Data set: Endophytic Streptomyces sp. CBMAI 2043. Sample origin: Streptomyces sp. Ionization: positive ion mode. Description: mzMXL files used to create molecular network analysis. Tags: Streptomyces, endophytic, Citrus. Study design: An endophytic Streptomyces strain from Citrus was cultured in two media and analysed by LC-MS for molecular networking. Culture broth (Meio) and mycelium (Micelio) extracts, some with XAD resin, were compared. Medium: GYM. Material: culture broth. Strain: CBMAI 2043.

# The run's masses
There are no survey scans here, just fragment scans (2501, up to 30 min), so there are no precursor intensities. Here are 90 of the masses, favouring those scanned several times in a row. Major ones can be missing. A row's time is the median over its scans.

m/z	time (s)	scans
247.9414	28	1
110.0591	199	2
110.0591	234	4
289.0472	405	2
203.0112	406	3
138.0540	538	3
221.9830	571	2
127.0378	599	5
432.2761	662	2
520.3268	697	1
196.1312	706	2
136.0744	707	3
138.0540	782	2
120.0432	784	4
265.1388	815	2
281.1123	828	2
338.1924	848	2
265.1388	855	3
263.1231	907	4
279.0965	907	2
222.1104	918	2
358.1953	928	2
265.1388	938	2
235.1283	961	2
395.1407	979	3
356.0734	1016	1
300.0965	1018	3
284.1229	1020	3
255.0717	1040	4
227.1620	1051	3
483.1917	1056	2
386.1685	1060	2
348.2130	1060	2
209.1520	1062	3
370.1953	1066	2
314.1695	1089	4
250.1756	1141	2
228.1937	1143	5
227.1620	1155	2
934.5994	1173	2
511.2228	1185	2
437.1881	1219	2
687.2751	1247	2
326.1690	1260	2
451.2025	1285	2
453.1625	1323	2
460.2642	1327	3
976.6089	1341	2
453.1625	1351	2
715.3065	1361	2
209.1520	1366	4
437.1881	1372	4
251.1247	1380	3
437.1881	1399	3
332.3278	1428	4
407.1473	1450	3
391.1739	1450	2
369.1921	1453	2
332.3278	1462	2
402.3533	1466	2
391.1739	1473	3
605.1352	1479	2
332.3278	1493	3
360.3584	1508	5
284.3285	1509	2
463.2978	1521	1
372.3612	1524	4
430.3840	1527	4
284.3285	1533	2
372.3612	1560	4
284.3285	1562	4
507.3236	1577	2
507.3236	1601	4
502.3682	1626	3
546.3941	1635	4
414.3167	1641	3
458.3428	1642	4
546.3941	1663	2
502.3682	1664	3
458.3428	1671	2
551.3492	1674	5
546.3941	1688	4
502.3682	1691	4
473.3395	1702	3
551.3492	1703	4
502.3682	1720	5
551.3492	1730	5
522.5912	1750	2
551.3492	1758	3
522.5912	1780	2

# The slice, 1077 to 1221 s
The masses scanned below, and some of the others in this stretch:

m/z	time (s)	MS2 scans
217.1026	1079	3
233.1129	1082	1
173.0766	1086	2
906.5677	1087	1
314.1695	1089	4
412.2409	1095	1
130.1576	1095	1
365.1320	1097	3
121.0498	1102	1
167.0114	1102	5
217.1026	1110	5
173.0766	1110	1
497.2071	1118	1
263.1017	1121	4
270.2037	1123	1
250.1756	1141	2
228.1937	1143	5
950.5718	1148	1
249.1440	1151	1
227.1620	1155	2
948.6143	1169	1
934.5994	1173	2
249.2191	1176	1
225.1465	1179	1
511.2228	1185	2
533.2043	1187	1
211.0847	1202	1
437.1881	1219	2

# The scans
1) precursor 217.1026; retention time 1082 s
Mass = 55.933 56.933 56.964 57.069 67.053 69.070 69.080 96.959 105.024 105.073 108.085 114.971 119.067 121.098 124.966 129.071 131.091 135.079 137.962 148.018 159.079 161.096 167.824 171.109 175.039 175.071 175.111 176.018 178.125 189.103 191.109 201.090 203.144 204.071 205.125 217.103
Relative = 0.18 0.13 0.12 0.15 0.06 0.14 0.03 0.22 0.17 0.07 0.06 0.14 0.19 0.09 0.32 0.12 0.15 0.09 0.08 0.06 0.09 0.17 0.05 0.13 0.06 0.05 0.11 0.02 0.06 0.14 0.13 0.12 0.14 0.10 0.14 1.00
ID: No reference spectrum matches. Formula: undetermined. Small ions: 67.053 C5H7+, 57.069 C4H9+.

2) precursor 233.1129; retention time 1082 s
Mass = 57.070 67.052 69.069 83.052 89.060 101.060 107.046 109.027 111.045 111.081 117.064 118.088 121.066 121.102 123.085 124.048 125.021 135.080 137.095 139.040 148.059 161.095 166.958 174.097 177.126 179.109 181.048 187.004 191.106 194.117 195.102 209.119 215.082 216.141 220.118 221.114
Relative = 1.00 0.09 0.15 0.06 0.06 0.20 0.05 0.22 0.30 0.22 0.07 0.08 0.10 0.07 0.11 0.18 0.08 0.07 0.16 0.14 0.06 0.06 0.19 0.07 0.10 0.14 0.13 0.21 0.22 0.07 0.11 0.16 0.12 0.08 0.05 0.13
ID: Assigned product ions: 191.106 C12H15O2+, 111.081 C7H11O+, 111.045 C6H7O2+, 57.070 C4H9+. Ion formula probably C12H18NaO3+. Confidence 0.60.

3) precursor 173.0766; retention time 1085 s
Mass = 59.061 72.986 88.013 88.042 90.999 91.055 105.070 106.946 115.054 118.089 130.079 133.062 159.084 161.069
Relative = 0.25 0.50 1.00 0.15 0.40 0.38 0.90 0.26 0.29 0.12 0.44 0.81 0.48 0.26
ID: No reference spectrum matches. Formula: undetermined.

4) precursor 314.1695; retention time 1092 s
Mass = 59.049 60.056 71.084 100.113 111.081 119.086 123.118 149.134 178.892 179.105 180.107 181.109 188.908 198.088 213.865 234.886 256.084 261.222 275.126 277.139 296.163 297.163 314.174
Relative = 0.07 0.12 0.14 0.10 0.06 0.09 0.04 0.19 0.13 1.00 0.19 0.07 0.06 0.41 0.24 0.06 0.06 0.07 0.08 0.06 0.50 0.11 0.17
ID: Assigned product ions: 296.163 C17H23NNaO2+, 198.088 C11H13NNaO+, 179.105 C9H16NaO2+, 119.086 C9H11+, 100.113 C6H14N+, 59.049 C3H7O+. Ion formula probably C17H25NNaO3+. Confidence 0.58.

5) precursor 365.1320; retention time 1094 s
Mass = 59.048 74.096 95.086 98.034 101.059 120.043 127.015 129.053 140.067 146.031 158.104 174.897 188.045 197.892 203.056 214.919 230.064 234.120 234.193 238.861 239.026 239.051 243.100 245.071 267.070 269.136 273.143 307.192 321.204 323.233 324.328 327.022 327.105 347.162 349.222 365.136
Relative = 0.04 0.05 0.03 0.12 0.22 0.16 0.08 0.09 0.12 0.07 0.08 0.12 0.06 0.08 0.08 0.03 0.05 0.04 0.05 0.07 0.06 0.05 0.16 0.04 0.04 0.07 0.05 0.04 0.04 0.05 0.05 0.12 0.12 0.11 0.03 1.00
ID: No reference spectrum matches. Formula: undetermined. Small ions: 98.034 C3H4N3O+, 95.086 C7H11+, 74.096 C4H12N+, 59.048 C3H7O+.

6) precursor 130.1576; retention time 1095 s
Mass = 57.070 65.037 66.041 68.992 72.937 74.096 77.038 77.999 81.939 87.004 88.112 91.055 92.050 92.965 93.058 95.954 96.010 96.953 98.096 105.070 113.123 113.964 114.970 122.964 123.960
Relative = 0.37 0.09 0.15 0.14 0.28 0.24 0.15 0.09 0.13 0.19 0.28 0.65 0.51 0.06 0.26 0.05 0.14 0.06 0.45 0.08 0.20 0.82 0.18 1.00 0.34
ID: Fragments: 88.112 C5H14N+, 57.070 C4H9+. Ion formula C8H20N+; adduct and structure open. Much of the strong signal is not assigned to this ion.

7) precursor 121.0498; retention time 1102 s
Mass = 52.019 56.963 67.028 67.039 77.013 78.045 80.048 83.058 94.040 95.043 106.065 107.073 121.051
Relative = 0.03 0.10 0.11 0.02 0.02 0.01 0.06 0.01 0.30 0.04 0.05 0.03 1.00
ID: C5H5N4+; most likely C5H4N4 as [M+H]+. No structure assigned. This spectrum alone may not be enough to confirm it. Confidence 0.70.
Candidates for C5H4N4 [M+H]+, with the chance of each:
  Purine, c1ncc2nc[nH]c2n1 (0.51)
  none of these (0.49)

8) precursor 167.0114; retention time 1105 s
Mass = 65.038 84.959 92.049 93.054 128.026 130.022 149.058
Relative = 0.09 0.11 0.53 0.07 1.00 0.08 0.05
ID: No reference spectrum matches. Formula: undetermined. Small ions: 92.049 C6H6N+.

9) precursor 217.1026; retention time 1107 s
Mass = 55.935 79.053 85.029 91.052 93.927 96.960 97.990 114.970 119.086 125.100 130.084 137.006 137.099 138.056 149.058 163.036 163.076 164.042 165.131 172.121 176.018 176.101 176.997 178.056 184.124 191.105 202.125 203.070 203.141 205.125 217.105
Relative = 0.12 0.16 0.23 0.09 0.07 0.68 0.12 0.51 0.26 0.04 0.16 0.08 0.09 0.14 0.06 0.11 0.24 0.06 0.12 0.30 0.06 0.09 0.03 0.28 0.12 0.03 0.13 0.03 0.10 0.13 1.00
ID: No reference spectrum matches. Formula: undetermined. Small ions: 85.029 C4H5O2+, 79.053 C6H7+.

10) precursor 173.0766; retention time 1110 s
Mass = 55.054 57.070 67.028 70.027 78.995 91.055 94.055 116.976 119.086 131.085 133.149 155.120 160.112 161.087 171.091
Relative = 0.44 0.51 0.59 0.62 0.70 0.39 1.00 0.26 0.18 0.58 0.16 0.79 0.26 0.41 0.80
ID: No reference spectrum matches. Formula: undetermined. Small ions: 57.070 C4H9+.

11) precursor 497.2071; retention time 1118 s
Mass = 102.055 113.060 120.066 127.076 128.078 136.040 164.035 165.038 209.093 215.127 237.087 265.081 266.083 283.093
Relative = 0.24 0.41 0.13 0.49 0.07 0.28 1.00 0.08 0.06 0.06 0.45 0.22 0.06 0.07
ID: Fragment formulas: 237.087 C11H13N2O4+, 127.076 C7H11O2+. C23H33N2O10+; most likely C23H32N2O10 as [M+H]+. No structure assigned. Confidence 0.96. Likely class: Benzene and substituted derivatives.

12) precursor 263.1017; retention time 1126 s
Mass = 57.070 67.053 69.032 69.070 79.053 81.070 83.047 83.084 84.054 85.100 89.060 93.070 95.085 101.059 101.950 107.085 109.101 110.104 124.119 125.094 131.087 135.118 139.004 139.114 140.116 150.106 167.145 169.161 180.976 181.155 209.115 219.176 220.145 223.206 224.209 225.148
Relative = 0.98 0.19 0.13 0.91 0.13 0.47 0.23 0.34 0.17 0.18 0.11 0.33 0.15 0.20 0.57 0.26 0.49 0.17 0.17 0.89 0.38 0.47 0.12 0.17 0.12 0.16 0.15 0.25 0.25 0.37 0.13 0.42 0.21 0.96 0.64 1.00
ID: Ion formula probably C16H16NaO2+. This scan alone may not settle the call.

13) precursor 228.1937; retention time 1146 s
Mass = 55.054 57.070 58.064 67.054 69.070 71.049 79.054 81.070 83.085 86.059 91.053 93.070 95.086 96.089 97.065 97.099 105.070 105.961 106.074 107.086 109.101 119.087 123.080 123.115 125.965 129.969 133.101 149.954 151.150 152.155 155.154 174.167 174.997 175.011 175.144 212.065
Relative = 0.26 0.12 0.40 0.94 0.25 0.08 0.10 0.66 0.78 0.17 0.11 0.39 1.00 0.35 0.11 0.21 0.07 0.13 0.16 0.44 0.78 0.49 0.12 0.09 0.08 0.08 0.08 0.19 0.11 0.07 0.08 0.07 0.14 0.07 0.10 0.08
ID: Fragments: 109.101 C8H13+, 107.086 C8H11+, 95.086 C7H11+, 83.085 C6H11+, 81.070 C6H9+, 67.054 C5H7+. Ion formula C13H26NO2+; adduct and structure open. Confidence 1.00.

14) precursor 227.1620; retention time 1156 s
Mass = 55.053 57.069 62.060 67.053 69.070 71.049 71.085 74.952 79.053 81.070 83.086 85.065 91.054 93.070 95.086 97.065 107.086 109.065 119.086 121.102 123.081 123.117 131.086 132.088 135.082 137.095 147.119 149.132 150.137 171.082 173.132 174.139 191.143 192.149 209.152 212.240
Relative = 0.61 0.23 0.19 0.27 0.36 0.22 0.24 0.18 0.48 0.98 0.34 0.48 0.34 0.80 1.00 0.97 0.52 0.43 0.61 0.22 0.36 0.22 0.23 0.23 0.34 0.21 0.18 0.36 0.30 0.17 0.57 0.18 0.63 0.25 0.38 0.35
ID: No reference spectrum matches. Formula: undetermined. Mass differences fit H2O to 209.152, 2 H2O to 191.143, 3 H2O to 173.132. Small ions: 149.132 C11H17+, 79.053 C6H7+, 67.053 C5H7+, 57.069 C4H9+, 55.053 C4H7+.

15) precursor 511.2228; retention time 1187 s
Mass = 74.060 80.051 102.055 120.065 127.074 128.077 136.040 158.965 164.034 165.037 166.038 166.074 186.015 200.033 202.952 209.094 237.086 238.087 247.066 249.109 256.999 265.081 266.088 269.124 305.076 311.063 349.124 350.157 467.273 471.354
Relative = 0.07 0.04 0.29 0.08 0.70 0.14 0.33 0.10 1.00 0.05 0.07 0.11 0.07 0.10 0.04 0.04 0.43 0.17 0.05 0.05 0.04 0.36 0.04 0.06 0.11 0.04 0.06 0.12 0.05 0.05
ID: Peaks explained: 305.076 C14H13N2O6+, 265.081 C12H13N2O5+, 237.086 C11H13N2O4+, 164.034 C8H6NO3+, 136.040 C7H6NO2+, 102.055 C4H8NO2+. C24H35N2O10+; most likely C24H34N2O10 as [M+H]+. No structure assigned. Confidence 0.94. Likely class: Benzene and substituted derivatives.
Candidates for C24H34N2O10 [M+H]+, with the chance of each:
  CCC(C)C(=O)OC(C(C)OC(=O)C(NC(=O)c1cccc(NC=O)c1O)C(C)O)C(CC)C(=O)O (in silico) (0.15)
  Antimycin B1, CC(C)CCC(=O)OC(C(C)OC(=O)C(NC(=O)c1cccc(NC=O)c1O)C(C)O)C(C)C(=O)O (0.11)
  none of these (0.74)

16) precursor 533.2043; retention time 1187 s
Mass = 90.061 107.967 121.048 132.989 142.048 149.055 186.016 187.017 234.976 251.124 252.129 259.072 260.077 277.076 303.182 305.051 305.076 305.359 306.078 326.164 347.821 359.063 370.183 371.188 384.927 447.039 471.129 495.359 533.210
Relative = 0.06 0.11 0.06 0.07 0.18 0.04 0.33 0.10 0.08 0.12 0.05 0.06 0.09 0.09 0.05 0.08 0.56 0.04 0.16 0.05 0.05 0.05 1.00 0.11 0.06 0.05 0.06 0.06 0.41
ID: Elutes with scan 15, and the two masses fit one molecule, C24H34N2O10, as [M+H]+ there and [M+Na]+ here. That would make the ion C24H34N2NaO10+.
Candidates for C24H34N2O10 [M+Na]+, with the chance of each:
  CCC(C)C(=O)OC(C(C)OC(=O)C(NC(=O)c1cccc(NC=O)c1O)C(C)O)C(CC)C(=O)O (in silico) (0.09)
  Antimycin B1, CC(C)CCC(=O)OC(C(C)OC(=O)C(NC(=O)c1cccc(NC=O)c1O)C(C)O)C(C)C(=O)O (0.09)
  none of these (0.82)

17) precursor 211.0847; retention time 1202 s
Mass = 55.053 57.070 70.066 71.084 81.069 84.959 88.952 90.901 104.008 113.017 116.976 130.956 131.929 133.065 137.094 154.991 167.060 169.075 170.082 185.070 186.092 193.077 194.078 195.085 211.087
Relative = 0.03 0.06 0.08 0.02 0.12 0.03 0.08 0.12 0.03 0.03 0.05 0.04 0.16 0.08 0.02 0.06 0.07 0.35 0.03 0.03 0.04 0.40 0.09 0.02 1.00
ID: Fragment formulas: 193.077 C13H9N2+, 185.070 C11H9N2O+, 169.075 C11H9N2+, 167.060 C11H7N2+, 133.065 C9H9O+. C13H11N2O+; most likely C13H10N2O as [M+H]+. No structure assigned. Confidence 0.84.
Candidates for C13H10N2O [M+H]+, with the chance of each:
  1-acetyl beta carboline, CC(=O)c1nccc2c1[nH]c1ccccc12 (0.35)
  none of these (0.65)

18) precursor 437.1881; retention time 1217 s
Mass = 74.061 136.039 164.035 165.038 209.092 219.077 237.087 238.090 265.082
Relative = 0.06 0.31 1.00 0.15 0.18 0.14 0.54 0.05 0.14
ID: Assigned product ions: 237.087 C11H13N2O4+, 164.035 C8H6NO3+. C21H29N2O8+; most likely C21H28N2O8 as [M+H]+. No structure assigned. Confidence 0.98. Likely class: Benzene and substituted derivatives.
Candidates for C21H28N2O8 [M+H]+, with the chance of each:
  Deisovalerylblastmycin, CCCCC1C(=O)OC(C)C(NC(=O)c2cccc(NC=O)c2O)C(=O)OC(C)C1O (0.49)
  none of these (0.51)

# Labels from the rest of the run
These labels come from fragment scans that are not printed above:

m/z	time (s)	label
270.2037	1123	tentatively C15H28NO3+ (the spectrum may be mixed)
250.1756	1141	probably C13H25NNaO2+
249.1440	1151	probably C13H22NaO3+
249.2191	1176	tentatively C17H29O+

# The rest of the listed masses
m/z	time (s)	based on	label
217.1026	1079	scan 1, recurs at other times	unknown (perhaps background, or a peak's tail)
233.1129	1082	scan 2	tentatively C12H18NaO3+
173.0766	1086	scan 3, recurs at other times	unknown (perhaps background, or a peak's tail)
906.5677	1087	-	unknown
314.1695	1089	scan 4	tentatively C17H25NNaO3+
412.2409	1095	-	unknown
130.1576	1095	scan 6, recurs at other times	probably C8H20N+ (the spectrum may be mixed) (perhaps background, or a peak's tail)
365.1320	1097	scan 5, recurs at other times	unknown (perhaps background, or a peak's tail)
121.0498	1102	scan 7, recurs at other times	probably C5H4N4 [M+H]+ (perhaps background, or a peak's tail)
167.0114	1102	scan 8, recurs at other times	unknown (perhaps background, or a peak's tail)
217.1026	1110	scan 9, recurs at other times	unknown (perhaps background, or a peak's tail)
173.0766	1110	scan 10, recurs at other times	unknown (perhaps background, or a peak's tail)
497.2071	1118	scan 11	probably C23H32N2O10 [M+H]+
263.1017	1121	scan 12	tentatively C16H16NaO2+
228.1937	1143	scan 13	C13H26NO2+
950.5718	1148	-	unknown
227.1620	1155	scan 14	unknown
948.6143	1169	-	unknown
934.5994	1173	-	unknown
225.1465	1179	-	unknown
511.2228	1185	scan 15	probably C24H34N2O10 [M+H]+
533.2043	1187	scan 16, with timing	probably [M+Na]+ of the molecule that gives 511.2228 (C24H34N2O10)
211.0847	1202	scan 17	probably C13H10N2O [M+H]+
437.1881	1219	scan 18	probably C21H28N2O8 [M+H]+

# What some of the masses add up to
- At 1185 s, 2 masses probably come from one molecule, C24H34N2O10: 511.2228 [M+H]+ and 533.2043 [M+Na]+.